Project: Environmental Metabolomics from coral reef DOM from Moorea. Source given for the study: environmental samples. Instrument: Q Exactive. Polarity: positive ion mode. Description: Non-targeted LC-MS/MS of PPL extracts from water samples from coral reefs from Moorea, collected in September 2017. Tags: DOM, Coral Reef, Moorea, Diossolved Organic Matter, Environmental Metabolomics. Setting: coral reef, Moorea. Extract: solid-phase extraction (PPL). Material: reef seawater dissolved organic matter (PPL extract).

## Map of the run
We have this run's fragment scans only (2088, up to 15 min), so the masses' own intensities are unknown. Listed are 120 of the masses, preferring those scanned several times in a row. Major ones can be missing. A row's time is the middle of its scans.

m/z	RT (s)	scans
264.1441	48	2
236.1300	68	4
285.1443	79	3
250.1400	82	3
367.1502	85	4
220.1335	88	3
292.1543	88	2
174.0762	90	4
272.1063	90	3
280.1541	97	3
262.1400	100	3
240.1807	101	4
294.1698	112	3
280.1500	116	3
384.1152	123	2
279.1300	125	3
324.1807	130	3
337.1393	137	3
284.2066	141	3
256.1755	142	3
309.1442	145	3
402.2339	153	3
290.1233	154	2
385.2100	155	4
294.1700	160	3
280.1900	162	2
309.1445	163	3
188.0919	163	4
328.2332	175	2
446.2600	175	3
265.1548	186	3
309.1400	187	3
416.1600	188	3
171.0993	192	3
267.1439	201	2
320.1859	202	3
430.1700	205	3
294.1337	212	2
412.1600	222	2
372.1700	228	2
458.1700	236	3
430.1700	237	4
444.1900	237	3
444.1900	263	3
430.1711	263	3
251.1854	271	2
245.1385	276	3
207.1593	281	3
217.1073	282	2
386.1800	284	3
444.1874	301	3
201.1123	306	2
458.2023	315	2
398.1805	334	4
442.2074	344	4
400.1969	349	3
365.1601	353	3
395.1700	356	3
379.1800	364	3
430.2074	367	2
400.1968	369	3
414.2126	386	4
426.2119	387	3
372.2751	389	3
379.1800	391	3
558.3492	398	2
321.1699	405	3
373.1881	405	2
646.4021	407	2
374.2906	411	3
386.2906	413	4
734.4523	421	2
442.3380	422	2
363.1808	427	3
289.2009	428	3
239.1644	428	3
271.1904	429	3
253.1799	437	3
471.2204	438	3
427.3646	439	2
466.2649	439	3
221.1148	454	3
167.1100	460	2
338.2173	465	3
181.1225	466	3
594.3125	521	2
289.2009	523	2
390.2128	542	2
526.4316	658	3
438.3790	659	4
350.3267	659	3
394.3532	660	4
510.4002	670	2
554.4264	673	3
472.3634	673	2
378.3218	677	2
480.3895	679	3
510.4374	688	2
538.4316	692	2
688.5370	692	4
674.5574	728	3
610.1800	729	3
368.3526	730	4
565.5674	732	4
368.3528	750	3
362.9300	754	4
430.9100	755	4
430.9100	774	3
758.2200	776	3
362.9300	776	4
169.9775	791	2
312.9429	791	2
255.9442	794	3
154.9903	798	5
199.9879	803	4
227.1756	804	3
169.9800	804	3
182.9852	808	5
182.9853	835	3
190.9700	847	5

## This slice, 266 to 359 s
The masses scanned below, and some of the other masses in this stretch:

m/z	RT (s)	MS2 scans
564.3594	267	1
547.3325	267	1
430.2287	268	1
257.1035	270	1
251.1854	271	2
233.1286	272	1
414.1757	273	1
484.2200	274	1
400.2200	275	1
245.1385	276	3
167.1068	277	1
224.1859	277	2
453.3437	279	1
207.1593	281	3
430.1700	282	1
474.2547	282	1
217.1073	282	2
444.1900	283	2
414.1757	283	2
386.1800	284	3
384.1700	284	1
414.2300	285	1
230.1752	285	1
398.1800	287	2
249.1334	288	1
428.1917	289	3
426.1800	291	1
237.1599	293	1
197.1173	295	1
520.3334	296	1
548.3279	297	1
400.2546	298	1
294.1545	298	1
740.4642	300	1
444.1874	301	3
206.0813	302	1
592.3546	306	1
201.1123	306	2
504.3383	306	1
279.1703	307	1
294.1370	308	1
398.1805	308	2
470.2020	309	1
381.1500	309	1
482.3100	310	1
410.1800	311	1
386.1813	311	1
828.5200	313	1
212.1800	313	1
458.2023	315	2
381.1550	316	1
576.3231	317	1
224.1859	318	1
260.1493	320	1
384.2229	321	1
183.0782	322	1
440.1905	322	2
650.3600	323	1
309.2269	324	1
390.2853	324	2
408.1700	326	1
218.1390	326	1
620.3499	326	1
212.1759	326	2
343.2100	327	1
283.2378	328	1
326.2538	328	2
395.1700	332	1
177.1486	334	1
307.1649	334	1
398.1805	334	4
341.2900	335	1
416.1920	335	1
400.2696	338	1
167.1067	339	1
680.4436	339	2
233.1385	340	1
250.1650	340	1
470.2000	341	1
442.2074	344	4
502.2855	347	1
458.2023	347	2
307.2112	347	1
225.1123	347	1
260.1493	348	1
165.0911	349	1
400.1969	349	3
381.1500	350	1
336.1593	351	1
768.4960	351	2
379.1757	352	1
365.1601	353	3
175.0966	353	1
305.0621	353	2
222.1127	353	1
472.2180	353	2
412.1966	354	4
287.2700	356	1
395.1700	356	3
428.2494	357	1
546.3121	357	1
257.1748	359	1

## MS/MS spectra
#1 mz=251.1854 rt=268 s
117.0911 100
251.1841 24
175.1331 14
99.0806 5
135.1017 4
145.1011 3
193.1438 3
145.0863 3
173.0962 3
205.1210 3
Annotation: C12H27O5+; most likely C12H26O5 as [M+H]+. No structure assigned. (p = 0.98). Likely class: Organooxygen compounds.
Fragment ions:
251.1841: precursor
175.1331: C9H19O3+ (C3H8O2 lost)
135.1017: C6H15O3+
117.0911: C6H13O2+
99.0806: C6H11O+

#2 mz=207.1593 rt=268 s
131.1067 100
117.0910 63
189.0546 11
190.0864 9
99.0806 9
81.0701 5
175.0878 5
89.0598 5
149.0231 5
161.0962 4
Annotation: C10H23O4+; most likely C10H22O4 as [M+H]+. No structure assigned. (p = 0.96). Likely class: Organooxygen compounds.
Fragment ions:
131.1067: C7H15O2+ (C3H8O2 lost)
117.0910: C6H13O2+ (C4H10O2 lost)
99.0806: C6H11O+
89.0598: C4H9O2+
81.0701: C6H9+

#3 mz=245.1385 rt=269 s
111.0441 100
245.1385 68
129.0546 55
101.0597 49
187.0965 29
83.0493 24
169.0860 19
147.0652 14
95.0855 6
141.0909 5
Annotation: The ion is C12H21O5+. (p = 0.99).
Fragment ions:
245.1385: precursor
187.0965: C9H15O4+ (C3H6O lost)
169.0860: C9H13O3+ (C3H8O2 lost)
147.0652: C6H11O4+ (C6H10O lost)
141.0909: C8H13O2+
129.0546: C6H9O3+
111.0441: C6H7O2+
101.0597: C5H9O2+
95.0855: C7H11+
83.0493: C5H7O+

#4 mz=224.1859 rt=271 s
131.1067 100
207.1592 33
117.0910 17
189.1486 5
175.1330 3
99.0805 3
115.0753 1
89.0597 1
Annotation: Appears at about the same time as scan 2, and together they fit one molecule, C10H22O4, as [M+H]+ there and [M+NH4]+ here. The ion is then C10H26NO4+.
Fragment ions:
207.1592: C10H23O4+ (NH3 lost)
189.1486: C10H21O3+ (H2O + NH3 lost)
131.1067: C7H15O2+
117.0910: C6H13O2+
Ranked candidates for C10H22O4 [M+NH4]+:
COCC(C)OCC(C)OCC(C)O, p=0.08
3-[3-(3-methoxypropoxy)propoxy]propan-1-ol, COCCCOCCCOCCCO, p=0.07
1-[1-(2-methoxypropoxy)propan-2-yloxy]propan-2-ol, COC(C)COCC(C)OCC(C)O, p=0.07
1-[2-(2-methoxypropoxy)propoxy]propan-2-ol, COC(C)COC(C)COCC(C)O, p=0.03
not listed, p=0.75

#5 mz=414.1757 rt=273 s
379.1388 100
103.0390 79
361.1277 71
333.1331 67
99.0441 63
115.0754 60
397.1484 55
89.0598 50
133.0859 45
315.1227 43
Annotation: C19H28NO9+; most likely C19H24O9 as [M+NH4]+. No structure assigned. (p = 0.94).
Fragment ions:
397.1484: C19H25O9+ (NH3 lost)
379.1388: C19H23O8+ (H2O + NH3 lost)
361.1277: C19H21O7+ (2 H2O + NH3 lost)
333.1331: C18H21O6+
315.1227: C18H19O5+
133.0859: C6H13O3+
115.0754: C6H11O2+
103.0390: C4H7O3+
99.0441: C5H7O2+
89.0598: C4H9O2+

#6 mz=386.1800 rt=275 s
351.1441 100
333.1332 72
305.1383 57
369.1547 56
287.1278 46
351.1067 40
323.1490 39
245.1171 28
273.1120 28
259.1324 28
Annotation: C18H28NO8+; most likely C18H24O8 as [M+NH4]+. No structure assigned. (p = 0.96).
Fragment ions:
369.1547: C18H25O8+ (NH3 lost)
351.1441: C18H23O7+ (H2O + NH3 lost)
333.1332: C18H21O6+ (2 H2O + NH3 lost)
323.1490: C17H23O6+ (CH5NO2 lost)
305.1383: C17H21O5+
287.1278: C17H19O4+
273.1120: C16H17O4+
259.1324: C16H19O3+
245.1171: C15H17O3+

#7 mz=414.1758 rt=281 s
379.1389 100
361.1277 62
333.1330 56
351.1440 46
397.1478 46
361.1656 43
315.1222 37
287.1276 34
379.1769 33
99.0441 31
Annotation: C19H28NO9+; most likely C19H24O9 as [M+NH4]+. No structure assigned. (p = 0.98).
Fragment ions:
379.1389: C19H23O8+ (H2O + NH3 lost)
361.1277: C19H21O7+ (2 H2O + NH3 lost)
351.1440: C18H23O7+ (CH5NO2 lost)
333.1330: C18H21O6+
315.1222: C18H19O5+
287.1276: C17H19O4+
99.0441: C5H7O2+

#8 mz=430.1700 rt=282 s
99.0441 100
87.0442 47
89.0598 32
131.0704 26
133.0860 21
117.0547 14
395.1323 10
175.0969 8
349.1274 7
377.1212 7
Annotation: C19H28NO10+; most likely C19H24O10 as [M+NH4]+. No structure assigned. (p = 0.98).
Fragment ions:
349.1274: C18H21O7+
175.0969: C8H15O4+
133.0860: C6H13O3+
131.0704: C6H11O3+
117.0547: C5H9O3+
99.0441: C5H7O2+
89.0598: C4H9O2+
87.0442: C4H7O2+

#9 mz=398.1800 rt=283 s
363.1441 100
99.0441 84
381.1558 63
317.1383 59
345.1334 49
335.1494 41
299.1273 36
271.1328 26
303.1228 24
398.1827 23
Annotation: C19H28NO8+; most likely C19H24O8 as [M+NH4]+. No structure assigned. (p = 0.97).
Fragment ions:
398.1827: precursor
381.1558: C19H25O8+ (NH3 lost)
363.1441: C19H23O7+ (H2O + NH3 lost)
345.1334: C19H21O6+ (2 H2O + NH3 lost)
335.1494: C18H23O6+ (CH5NO2 lost)
317.1383: C18H21O5+
303.1228: C17H19O5+
299.1273: C18H19O4+
271.1328: C17H19O3+
99.0441: C5H7O2+

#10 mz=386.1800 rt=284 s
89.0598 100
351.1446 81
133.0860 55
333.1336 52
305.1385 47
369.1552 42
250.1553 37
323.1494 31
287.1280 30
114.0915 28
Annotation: The ion is C18H28NO8+. (p = 1.00).
Fragment ions:
369.1552: C18H25O8+ (NH3 lost)
351.1446: C18H23O7+ (H2O + NH3 lost)
333.1336: C18H21O6+ (2 H2O + NH3 lost)
323.1494: C17H23O6+ (CH5NO2 lost)
305.1385: C17H21O5+
287.1280: C17H19O4+
133.0860: C6H13O3+
89.0598: C4H9O2+

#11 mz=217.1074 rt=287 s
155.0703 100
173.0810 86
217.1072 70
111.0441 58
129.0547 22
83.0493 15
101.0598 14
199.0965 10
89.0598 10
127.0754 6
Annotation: The ion is C10H17O5+. May be an in-source fragment. (p = 0.99).
Fragment ions:
217.1072: precursor
199.0965: C10H15O4+ (H2O lost)
173.0810: C8H13O4+ (C2H4O lost)
155.0703: C8H11O3+ (C2H6O2 lost)
129.0547: C6H9O3+ (C4H8O2 lost)
127.0754: C7H11O2+ (C3H6O3 lost)
111.0441: C6H7O2+
101.0598: C5H9O2+
89.0598: C4H9O2+
83.0493: C5H7O+

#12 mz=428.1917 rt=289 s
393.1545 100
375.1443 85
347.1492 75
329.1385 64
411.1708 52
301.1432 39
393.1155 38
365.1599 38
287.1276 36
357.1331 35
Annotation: C20H30NO9+; most likely C20H26O9 as [M+NH4]+. No structure assigned. (p = 0.95).
Fragment ions:
393.1545: C20H25O8+ (H2O + NH3 lost)
375.1443: C20H23O7+ (2 H2O + NH3 lost)
365.1599: C19H25O7+ (CH5NO2 lost)
357.1331: C20H21O6+
347.1492: C19H23O6+
329.1385: C19H21O5+
301.1432: C18H21O4+
287.1276: C17H19O4+

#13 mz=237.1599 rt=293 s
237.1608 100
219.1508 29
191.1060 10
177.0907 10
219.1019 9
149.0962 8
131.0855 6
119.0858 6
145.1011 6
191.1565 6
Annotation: Ion formula probably C13H21N2O2+. This spectrum alone may not be enough to confirm it. (p = 0.80).
Fragment ions:
237.1608: precursor
191.1060: C12H15O2+ (CH6N2 lost)
177.0907: C11H13O2+ (C2H8N2 lost)
149.0962: C10H13O+ (C3H8N2O lost)
145.1011: C11H13+ (C2H8N2O2 lost)
131.0855: C10H11+
119.0858: C9H11+

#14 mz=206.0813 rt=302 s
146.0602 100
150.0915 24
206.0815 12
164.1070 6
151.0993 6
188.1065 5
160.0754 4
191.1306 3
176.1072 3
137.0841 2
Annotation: C11H12NO3+; most likely C11H11NO3 as [M+H]+. No structure assigned. (p = 0.81).
Fragment ions:
206.0815: precursor
160.0754: C10H10NO+ (CH2O2 lost)
150.0915: C9H12NO+ (C2O2 lost)
146.0602: C9H8NO+ (C2H4O2 lost)

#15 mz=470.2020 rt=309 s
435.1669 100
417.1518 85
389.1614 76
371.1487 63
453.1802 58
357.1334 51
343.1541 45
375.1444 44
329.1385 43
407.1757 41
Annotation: C22H32NO10+; most likely C22H28O10 as [M+NH4]+. No structure assigned. (p = 0.93).
Fragment ions:
435.1669: C22H27O9+ (H2O + NH3 lost)
375.1444: C20H23O7+
371.1487: C21H23O6+
357.1334: C20H21O6+
343.1541: C20H23O5+
329.1385: C19H21O5+

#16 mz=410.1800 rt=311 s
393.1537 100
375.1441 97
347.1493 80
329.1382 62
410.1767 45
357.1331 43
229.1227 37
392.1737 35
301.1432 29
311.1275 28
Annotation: C20H28NO8+; most likely C20H24O8 as [M+NH4]+. No structure assigned. (p = 0.94).
Fragment ions:
410.1767: precursor
393.1537: C20H25O8+ (NH3 lost)
375.1441: C20H23O7+ (H2O + NH3 lost)
357.1331: C20H21O6+ (2 H2O + NH3 lost)
347.1493: C19H23O6+ (CH5NO2 lost)
329.1382: C19H21O5+
311.1275: C19H19O4+
301.1432: C18H21O4+
229.1227: C15H17O2+

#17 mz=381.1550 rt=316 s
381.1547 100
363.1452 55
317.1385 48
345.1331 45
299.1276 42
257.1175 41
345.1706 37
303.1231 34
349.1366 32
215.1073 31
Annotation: The ion is C19H25O8+. (p = 1.00).
Fragment ions:
381.1547: precursor
363.1452: C19H23O7+ (H2O lost)
345.1331: C19H21O6+ (2 H2O lost)
317.1385: C18H21O5+ (CH2O2 + H2O lost)
303.1231: C17H19O5+ (C2H6O3 lost)
299.1276: C18H19O4+
257.1175: C16H17O3+
215.1073: C14H15O2+

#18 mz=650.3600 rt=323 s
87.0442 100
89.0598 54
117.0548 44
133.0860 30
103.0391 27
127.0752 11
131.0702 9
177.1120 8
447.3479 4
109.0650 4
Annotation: C27H56NO16+; most likely C27H52O16 as [M+NH4]+. No structure assigned. (p = 0.94). Likely class: Carboxylic acids and derivatives.
Fragment ions:
177.1120: C8H17O4+
133.0860: C6H13O3+
131.0702: C6H11O3+
127.0752: C7H11O2+
117.0548: C5H9O3+
109.0650: C7H9O+
103.0391: C4H7O3+
89.0598: C4H9O2+
87.0442: C4H7O2+

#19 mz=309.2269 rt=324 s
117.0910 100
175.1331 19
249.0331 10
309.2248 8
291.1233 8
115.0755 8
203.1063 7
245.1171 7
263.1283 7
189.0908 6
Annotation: [M+H]+ of C15H32O6; a weak lead is PPG (5), CC(O)COC(C)COC(C)COC(C)COC(C)CO or something close to it. (p = 0.56).
Fragment ions:
309.2248: precursor
175.1331: C9H19O3+
117.0910: C6H13O2+
115.0755: C6H11O2+

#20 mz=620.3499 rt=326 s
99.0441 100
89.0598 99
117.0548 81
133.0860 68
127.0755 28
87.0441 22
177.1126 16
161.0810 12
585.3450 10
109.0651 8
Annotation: C26H54NO15+; most likely C26H50O15 as [M+NH4]+. No structure assigned. (p = 0.98). Likely class: Carboxylic acids and derivatives.
Fragment ions:
177.1126: C8H17O4+
161.0810: C7H13O4+
133.0860: C6H13O3+
127.0755: C7H11O2+
117.0548: C5H9O3+
109.0651: C7H9O+
99.0441: C5H7O2+
89.0598: C4H9O2+
87.0441: C4H7O2+
Ranked candidates for C26H50O15 [M+NH4]+:
O=C(O)CCOCCOCCOCCOCCOCCOCCOCCOCCOCCOCCOCCC(=O)O, p=0.46
COC(=O)COCCOCCOCCOCCOCCOCCOCCOCCOCCOCCOCC(=O)OC, p=0.03
not listed, p=0.51

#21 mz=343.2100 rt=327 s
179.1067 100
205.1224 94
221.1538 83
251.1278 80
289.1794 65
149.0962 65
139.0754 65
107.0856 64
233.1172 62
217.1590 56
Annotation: C18H31O6+; most likely C18H30O6 as [M+H]+. No structure assigned. (p = 0.91).
Fragment ions:
289.1794: C18H25O3+ (3 H2O lost)
221.1538: C14H21O2+
217.1590: C15H21O+
179.1067: C11H15O2+
149.0962: C10H13O+
139.0754: C8H11O2+
107.0856: C8H11+

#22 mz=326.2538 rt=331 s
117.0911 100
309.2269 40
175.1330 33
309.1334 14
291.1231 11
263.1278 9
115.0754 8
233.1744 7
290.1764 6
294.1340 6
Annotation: Comes out with scan 19, and the two masses fit one molecule, C15H32O6, as [M+H]+ there and [M+NH4]+ here. The ion is then C15H36NO6+.
Fragment ions:
309.2269: C15H33O6+ (NH3 lost)
233.1744: C12H25O4+
175.1330: C9H19O3+
117.0911: C6H13O2+
115.0754: C6H11O2+

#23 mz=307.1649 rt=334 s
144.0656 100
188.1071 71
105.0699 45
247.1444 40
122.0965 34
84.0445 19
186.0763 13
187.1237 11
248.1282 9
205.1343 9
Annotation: C16H23N2O4+; most likely C16H22N2O4 as [M+H]+. No structure assigned. (p = 0.96). Likely class: Carboxylic acids and derivatives.
Fragment ions:
248.1282: C14H18NO3+ (C2H5NO lost)
247.1444: C14H19N2O2+ (C2H4O2 lost)
205.1343: C12H17N2O+
188.1071: C12H14NO+
187.1237: C12H15N2+
186.0763: C8H12NO4+
144.0656: C6H10NO3+
122.0965: C8H12N+
105.0699: C8H9+
84.0445: C4H6NO+
Ranked candidates for C16H22N2O4 [M+H]+:
COC(=O)C(CCC(=O)NCCc1ccccc1)NC(C)=O (in silico), p=0.21
not listed, p=0.79

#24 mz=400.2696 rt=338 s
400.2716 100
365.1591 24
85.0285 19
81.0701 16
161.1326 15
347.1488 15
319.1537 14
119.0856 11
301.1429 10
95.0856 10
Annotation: [M+H]+ of CAR 14:2;O2, C21H37NO6 (rule-based lipid annotation).
Fragment ions:
400.2716: precursor
161.1326: C12H17+
119.0856: C9H11+
95.0856: C7H11+
85.0285: C4H5O2+
81.0701: C6H9+

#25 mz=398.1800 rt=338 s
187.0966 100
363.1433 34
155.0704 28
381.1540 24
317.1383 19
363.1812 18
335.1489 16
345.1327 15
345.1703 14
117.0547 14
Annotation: C19H28NO8+; most likely C19H24O8 as [M+NH4]+. No structure assigned. (p = 0.92).
Fragment ions:
381.1540: C19H25O8+ (NH3 lost)
363.1433: C19H23O7+ (H2O + NH3 lost)
345.1327: C19H21O6+ (2 H2O + NH3 lost)
335.1489: C18H23O6+ (CH5NO2 lost)
317.1383: C18H21O5+
187.0966: C9H15O4+
155.0704: C8H11O3+
117.0547: C5H9O3+

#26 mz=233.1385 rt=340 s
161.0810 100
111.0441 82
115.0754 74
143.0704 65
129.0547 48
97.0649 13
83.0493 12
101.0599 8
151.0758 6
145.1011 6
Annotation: C11H21O5+; most likely C11H20O5 as [M+H]+. No structure assigned. (p = 0.97). Likely class: Hydroxy acids and derivatives.
Fragment ions:
161.0810: C7H13O4+ (C4H8O lost)
151.0758: C9H11O2+
143.0704: C7H11O3+ (C4H10O2 lost)
129.0547: C6H9O3+
115.0754: C6H11O2+
111.0441: C6H7O2+
101.0599: C5H9O2+
97.0649: C6H9O+
83.0493: C5H7O+
Ranked candidates for C11H20O5 [M+H]+:
6-O-(4-hydroxybutyl) 1-O-methyl hexanedioate, COC(=O)CCCCC(=O)OCCCCO, p=0.15
7-(4-hydroxybutoxy)-7-oxoheptanoic acid, O=C(O)CCCCCC(=O)OCCCCO, p=0.09
7-(3-hydroxybutoxy)-7-oxoheptanoic acid, CC(O)CCOC(=O)CCCCCC(=O)O, p=0.04
not listed, p=0.72

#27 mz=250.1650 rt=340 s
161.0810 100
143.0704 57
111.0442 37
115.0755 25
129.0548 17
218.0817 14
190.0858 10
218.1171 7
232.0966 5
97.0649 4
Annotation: Appears at about the same time as scan 26, and together they fit one molecule, C11H20O5, as [M+H]+ there and [M+NH4]+ here. That would make the ion C11H24NO5+.
Fragment ions:
161.0810: C7H13O4+ (C4H11NO lost)
129.0548: C6H9O3+
115.0755: C6H11O2+
111.0442: C6H7O2+
97.0649: C6H9O+
Ranked candidates for C11H20O5 [M+NH4]+:
7-(4-hydroxybutoxy)-7-oxoheptanoic acid, O=C(O)CCCCCC(=O)OCCCCO, p=0.11
6-O-(4-hydroxybutyl) 1-O-methyl hexanedioate, COC(=O)CCCCC(=O)OCCCCO, p=0.08
not listed, p=0.81

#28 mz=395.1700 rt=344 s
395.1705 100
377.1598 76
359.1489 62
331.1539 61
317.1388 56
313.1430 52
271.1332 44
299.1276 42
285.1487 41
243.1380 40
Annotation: The ion is C20H27O8+. (p = 1.00).
Fragment ions:
395.1705: precursor
377.1598: C20H25O7+ (H2O lost)
359.1489: C20H23O6+ (2 H2O lost)
331.1539: C19H23O5+ (CH2O2 + H2O lost)
317.1388: C18H21O5+ (C2H6O3 lost)
313.1430: C19H21O4+
299.1276: C18H19O4+
285.1487: C18H21O3+
271.1332: C17H19O3+
243.1380: C16H19O2+

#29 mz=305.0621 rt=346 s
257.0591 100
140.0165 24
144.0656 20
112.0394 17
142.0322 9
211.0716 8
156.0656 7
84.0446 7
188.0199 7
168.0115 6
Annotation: The ion is C11H17N2O4S2+. (p = 0.91).
Fragment ions:
257.0591: C10H13N2O4S+ (CH4S lost)
211.0716: C9H11N2O4+ (C2H6S2 lost)
188.0199: C7H10NOS2+
168.0115: C7H6NO2S+
156.0656: C7H10NO3+
144.0656: C6H10NO3+
142.0322: C6H8NOS+
140.0165: C6H6NOS+
112.0394: C5H6NO2+
84.0446: C4H6NO+

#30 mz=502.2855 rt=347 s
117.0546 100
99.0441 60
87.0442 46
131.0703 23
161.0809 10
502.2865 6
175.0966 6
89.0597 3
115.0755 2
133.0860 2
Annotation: C21H44NO12+; most likely C21H40O12 as [M+NH4]+. No structure assigned. (p = 0.99).
Fragment ions:
502.2865: precursor
175.0966: C8H15O4+
161.0809: C7H13O4+
131.0703: C6H11O3+
117.0546: C5H9O3+
99.0441: C5H7O2+
87.0442: C4H7O2+
Ranked candidates for C21H40O12 [M+NH4]+:
COC(=O)CCOCCOCCOCCOCCOCCOCCOCCOCCC(=O)O, p=0.28
COC(=O)CCOCCOCCOCCOCCOCCOCCOCCOCC(=O)OC, p=0.14
CC(=O)OCCOCCOCCOCCOCCOCCOCCOCCOCCC(=O)O, p=0.06
not listed, p=0.52

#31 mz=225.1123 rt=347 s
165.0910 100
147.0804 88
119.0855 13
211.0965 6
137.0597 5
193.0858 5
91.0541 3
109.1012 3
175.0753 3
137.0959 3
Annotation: The ion is C12H17O4+. (p = 1.00).
Fragment ions:
211.0965: C11H15O4+ (CH2 lost)
193.0858: C11H13O3+ (CH4O lost)
165.0910: C10H13O2+ (C2H4O2 lost)
147.0804: C10H11O+ (C2H6O3 lost)
137.0597: C8H9O2+ (C4H8O2 lost)
119.0855: C9H11+

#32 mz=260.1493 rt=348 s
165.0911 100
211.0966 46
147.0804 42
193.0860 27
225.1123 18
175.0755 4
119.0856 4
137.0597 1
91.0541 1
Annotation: The ion is C12H22NO5+. (p = 1.00).
Fragment ions:
225.1123: C12H17O4+ (H2O + NH3 lost)
211.0966: C11H15O4+
193.0860: C11H13O3+
165.0911: C10H13O2+
147.0804: C10H11O+

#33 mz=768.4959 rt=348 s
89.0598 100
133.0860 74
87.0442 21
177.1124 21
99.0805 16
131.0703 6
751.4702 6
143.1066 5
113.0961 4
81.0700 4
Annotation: C34H74NO17+; most likely C34H70O17 as [M+NH4]+. No structure assigned. (p = 0.92). Likely class: Organooxygen compounds.
Fragment ions:
751.4702: C34H71O17+ (NH3 lost)
177.1124: C8H17O4+
143.1066: C8H15O2+
133.0860: C6H13O3+
131.0703: C6H11O3+
99.0805: C6H11O+
89.0598: C4H9O2+
87.0442: C4H7O2+
Ranked candidates for C34H70O17 [M+NH4]+:
CCC(CO)(COCCOCCOCCOCCOCCOCCOCCO)COCCOCCOCCOCCOCCOCCOCCO (in silico), p=0.07
CCC(COCCOCCOCCOCCO)(COCCOCCOCCOCCOCCO)COCCOCCOCCOCCOCCO (in silico), p=0.04
not listed, p=0.89

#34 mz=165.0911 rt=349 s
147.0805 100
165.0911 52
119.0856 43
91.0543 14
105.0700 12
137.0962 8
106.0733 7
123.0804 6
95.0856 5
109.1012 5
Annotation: The ion is C10H13O2+. (p = 1.00).
Fragment ions:
165.0911: precursor
147.0805: C10H11O+ (H2O lost)
137.0962: C9H13O+ (CO lost)
123.0804: C8H11O+ (C2H2O lost)
119.0856: C9H11+ (CH2O2 lost)
109.1012: C8H13+ (C2O2 lost)
105.0700: C8H9+ (C2H4O2 lost)
95.0856: C7H11+ (C3H2O2 lost)
91.0543: C7H7+ (C3H6O2 lost)

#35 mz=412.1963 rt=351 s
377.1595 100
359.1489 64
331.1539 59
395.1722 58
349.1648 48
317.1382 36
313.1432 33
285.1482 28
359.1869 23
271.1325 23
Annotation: C20H30NO8+; most likely C20H26O8 as [M+NH4]+. No structure assigned. (p = 0.98).
Fragment ions:
377.1595: C20H25O7+ (H2O + NH3 lost)
359.1489: C20H23O6+ (2 H2O + NH3 lost)
349.1648: C19H25O6+ (CH5NO2 lost)
331.1539: C19H23O5+
317.1382: C18H21O5+
313.1432: C19H21O4+
285.1482: C18H21O3+
271.1325: C17H19O3+

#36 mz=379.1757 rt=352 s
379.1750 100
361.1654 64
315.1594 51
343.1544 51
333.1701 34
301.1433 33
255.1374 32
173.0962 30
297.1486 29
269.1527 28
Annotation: C20H27O7+; most likely C20H26O7 as [M+H]+. No structure assigned. (p = 0.93).
Fragment ions:
379.1750: precursor
361.1654: C20H25O6+ (H2O lost)
343.1544: C20H23O5+ (2 H2O lost)
333.1701: C19H25O5+ (CH2O2 lost)
315.1594: C19H23O4+ (CH2O2 + H2O lost)
301.1433: C18H21O4+ (C2H6O3 lost)
297.1486: C19H21O3+
255.1374: C17H19O2+
173.0962: C12H13O+

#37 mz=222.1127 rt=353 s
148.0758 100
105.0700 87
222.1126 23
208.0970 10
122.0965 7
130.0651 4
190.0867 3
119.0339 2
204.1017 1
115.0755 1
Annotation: C12H16NO3+; most likely C12H15NO3 as [M+H]+. No structure assigned. (p = 1.00). Likely class: Fatty Acyls.
Fragment ions:
222.1126: precursor
208.0970: C11H14NO3+ (CH2 lost)
148.0758: C9H10NO+ (C3H6O2 lost)
122.0965: C8H12N+
105.0700: C8H9+
Ranked candidates for C12H15NO3 [M+H]+:
methyl 3-oxo-3-(2-phenylethylamino)propanoate, COC(=O)CC(=O)NCCc1ccccc1, p=0.18
O=C(O)CCC(=O)NCCc1ccccc1, p=0.04
not listed, p=0.78

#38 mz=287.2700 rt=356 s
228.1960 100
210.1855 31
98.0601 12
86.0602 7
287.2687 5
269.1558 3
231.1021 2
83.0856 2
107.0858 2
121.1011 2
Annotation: The ion is C16H35N2O2+. (p = 0.99).
Fragment ions:
287.2687: precursor
228.1960: C13H26NO2+ (C3H9N lost)
210.1855: C13H24NO+
98.0601: C5H8NO+
86.0602: C4H8NO+

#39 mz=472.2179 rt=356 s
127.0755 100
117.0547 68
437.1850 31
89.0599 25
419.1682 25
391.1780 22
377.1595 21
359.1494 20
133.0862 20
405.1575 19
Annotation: C22H34NO10+; most likely C22H30O10 as [M+NH4]+. No structure assigned. (p = 0.93).
Fragment ions:
377.1595: C20H25O7+
359.1494: C20H23O6+
133.0862: C6H13O3+
127.0755: C7H11O2+
117.0547: C5H9O3+
89.0599: C4H9O2+

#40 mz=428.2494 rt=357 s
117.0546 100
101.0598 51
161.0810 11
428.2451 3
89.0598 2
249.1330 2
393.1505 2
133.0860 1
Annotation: C18H38NO10+; most likely C18H34O10 as [M+NH4]+. No structure assigned. (p = 0.94).
Fragment ions:
428.2451: precursor
161.0810: C7H13O4+
117.0546: C5H9O3+
101.0598: C5H9O2+
Ranked candidates for C18H34O10 [M+NH4]+:
COC(=O)COCCOCCOCCOCCOCCOCCOCC(C)=O (in silico), p=0.07
CCOC(=O)CCOCCOCCOCCOCCOCCOCC(=O)OC, p=0.06
not listed, p=0.87

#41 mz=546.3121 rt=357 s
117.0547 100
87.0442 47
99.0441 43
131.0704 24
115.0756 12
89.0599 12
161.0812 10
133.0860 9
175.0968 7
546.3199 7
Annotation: C23H48NO13+; most likely C23H44O13 as [M+NH4]+. No structure assigned. (p = 0.97). Likely class: Carboxylic acids and derivatives.
Fragment ions:
175.0968: C8H15O4+
161.0812: C7H13O4+
133.0860: C6H13O3+
131.0704: C6H11O3+
117.0547: C5H9O3+
115.0756: C6H11O2+
99.0441: C5H7O2+
89.0599: C4H9O2+
87.0442: C4H7O2+
Ranked candidates for C23H44O13 [M+NH4]+:
COC(=O)CCOCCOCCOCCOCCOCCOCCOCCOCCOCCC(=O)O, p=0.18
COC(=O)CCOCCOCCOCCOCCOCCOCCOCCOCCOCC(=O)OC, p=0.06
not listed, p=0.76

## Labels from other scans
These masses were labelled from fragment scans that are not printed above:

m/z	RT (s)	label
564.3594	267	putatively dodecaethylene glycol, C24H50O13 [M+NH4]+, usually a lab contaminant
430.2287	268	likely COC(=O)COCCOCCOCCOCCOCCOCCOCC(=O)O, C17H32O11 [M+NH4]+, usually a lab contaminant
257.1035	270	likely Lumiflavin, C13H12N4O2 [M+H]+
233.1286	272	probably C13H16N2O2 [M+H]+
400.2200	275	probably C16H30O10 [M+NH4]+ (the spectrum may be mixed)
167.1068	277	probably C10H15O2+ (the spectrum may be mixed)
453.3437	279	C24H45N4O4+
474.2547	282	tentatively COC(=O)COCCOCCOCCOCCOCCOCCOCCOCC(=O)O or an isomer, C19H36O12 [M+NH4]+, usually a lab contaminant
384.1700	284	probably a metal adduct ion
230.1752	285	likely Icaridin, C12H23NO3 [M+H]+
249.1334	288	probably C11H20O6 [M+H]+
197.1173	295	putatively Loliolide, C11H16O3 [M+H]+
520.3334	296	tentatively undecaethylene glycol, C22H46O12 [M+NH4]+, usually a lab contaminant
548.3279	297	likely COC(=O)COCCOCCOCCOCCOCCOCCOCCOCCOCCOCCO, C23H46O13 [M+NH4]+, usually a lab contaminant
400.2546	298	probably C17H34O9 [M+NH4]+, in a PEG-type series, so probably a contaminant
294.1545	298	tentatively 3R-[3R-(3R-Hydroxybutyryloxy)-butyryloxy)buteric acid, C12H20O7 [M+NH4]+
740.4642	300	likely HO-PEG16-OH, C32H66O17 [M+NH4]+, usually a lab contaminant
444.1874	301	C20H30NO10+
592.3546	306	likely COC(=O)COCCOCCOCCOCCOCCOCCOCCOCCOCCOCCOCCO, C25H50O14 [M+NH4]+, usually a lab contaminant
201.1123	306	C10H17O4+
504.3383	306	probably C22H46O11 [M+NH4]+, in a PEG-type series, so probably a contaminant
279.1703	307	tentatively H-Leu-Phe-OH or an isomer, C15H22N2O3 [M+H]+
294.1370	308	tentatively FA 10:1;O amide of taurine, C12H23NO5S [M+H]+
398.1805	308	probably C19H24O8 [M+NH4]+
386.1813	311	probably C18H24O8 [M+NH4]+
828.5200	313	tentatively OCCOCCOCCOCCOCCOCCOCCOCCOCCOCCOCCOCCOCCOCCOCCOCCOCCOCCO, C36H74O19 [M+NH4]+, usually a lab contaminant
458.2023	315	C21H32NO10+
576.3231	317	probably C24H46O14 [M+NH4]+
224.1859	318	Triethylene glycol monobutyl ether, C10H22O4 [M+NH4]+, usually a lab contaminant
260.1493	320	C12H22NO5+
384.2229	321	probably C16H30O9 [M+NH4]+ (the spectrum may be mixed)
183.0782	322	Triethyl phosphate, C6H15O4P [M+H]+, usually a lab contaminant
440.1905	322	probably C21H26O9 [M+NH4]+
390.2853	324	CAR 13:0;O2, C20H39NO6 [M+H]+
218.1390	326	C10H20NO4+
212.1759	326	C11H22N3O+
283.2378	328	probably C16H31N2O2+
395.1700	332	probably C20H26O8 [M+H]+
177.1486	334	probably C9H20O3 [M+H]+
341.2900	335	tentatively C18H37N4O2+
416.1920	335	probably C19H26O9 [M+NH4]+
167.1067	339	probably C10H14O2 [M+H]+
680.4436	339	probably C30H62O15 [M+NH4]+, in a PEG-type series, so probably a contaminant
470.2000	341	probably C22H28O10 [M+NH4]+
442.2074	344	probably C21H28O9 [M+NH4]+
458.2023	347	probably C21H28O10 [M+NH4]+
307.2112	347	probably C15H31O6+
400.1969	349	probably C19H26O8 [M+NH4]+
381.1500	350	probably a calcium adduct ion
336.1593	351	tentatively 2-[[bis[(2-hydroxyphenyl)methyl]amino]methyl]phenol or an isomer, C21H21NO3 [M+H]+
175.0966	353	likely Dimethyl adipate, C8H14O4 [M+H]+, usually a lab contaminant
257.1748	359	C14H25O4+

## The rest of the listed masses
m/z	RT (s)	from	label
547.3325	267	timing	probably [M+H]+ of the molecule that gives 564.3594 (putatively dodecaethylene glycol), usually a lab contaminant
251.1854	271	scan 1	probably C12H26O5 [M+H]+
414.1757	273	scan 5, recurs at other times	probably C19H24O9 [M+NH4]+ (perhaps background, or a peak's tail)
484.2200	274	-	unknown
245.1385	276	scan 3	C12H21O5+
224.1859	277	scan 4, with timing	probably [M+NH4]+ of the molecule that gives 207.1593 (C10H22O4)
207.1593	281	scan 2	probably C10H22O4 [M+H]+
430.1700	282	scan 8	probably C19H24O10 [M+NH4]+
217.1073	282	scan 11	C10H17O5+
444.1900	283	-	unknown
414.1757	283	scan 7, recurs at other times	probably C19H24O9 [M+NH4]+ (perhaps background, or a peak's tail)
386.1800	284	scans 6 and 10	probably C18H24O8 [M+NH4]+
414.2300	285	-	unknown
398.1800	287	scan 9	probably C19H24O8 [M+NH4]+
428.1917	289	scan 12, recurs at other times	probably C20H26O9 [M+NH4]+ (perhaps background, or a peak's tail)
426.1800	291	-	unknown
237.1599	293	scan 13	tentatively C13H21N2O2+
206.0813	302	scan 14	probably C11H11NO3 [M+H]+
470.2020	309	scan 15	probably C22H28O10 [M+NH4]+
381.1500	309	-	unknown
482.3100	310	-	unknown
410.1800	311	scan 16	probably C20H24O8 [M+NH4]+
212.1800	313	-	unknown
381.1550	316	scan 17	C19H25O8+
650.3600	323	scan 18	probably C27H52O16 [M+NH4]+
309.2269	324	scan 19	tentatively PPG (5) or an isomer, C15H32O6 [M+H]+, usually a lab contaminant
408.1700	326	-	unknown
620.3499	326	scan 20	probably C26H50O15 [M+NH4]+
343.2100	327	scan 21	probably C18H30O6 [M+H]+
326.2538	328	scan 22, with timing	probably [M+NH4]+ of the molecule that gives 309.2269 (tentatively PPG (5) or an isomer), usually a lab contaminant
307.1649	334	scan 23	probably C16H22N2O4 [M+H]+
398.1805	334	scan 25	probably C19H24O8 [M+NH4]+
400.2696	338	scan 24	CAR 14:2;O2, C21H37NO6 [M+H]+
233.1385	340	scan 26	probably C11H20O5 [M+H]+
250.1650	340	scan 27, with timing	probably [M+NH4]+ of the molecule that gives 233.1385 (C11H20O5)
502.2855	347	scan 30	probably C21H40O12 [M+NH4]+, in a PEG-type series, so probably a contaminant
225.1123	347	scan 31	C12H17O4+
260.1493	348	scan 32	C12H22NO5+
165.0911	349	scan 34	C10H13O2+
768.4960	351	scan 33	probably C34H70O17 [M+NH4]+, in a PEG-type series, so probably a contaminant
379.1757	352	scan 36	probably C20H26O7 [M+H]+
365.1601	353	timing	probably [M+H-H2O]+ of the molecule that gives 400.1969 (C19H26O8)
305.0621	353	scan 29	C11H17N2O4S2+
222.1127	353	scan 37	probably C12H15NO3 [M+H]+
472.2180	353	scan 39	probably C22H30O10 [M+NH4]+
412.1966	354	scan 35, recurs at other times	probably C20H26O8 [M+NH4]+ (perhaps background, or a peak's tail)
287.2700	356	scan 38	C16H35N2O2+
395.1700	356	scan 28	C20H27O8+
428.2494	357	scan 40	probably C18H34O10 [M+NH4]+
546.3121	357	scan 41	probably C23H44O13 [M+NH4]+, in a PEG-type series, so probably a contaminant

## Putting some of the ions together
- At 267 s, 2 masses probably come from one molecule, putatively dodecaethylene glycol (C24H50O13), usually a lab contaminant: 564.3594 [M+NH4]+ and 547.3325 [M+H]+.
- At 281 s, 2 masses probably come from one molecule, C10H22O4: 207.1593 [M+H]+ and 224.1859 [M+NH4]+.
- At 324 s, 2 masses probably come from one molecule, tentatively PPG (5) or an isomer (C15H32O6), usually a lab contaminant: 309.2269 [M+H]+ and 326.2538 [M+NH4]+.
- At 340 s, 2 masses probably come from one molecule, C11H20O5: 233.1385 [M+H]+ and 250.1650 [M+NH4]+.
- At 349 s, 2 masses probably come from one molecule, C19H26O8: 400.1969 [M+NH4]+ and 365.1601 [M+H-H2O]+.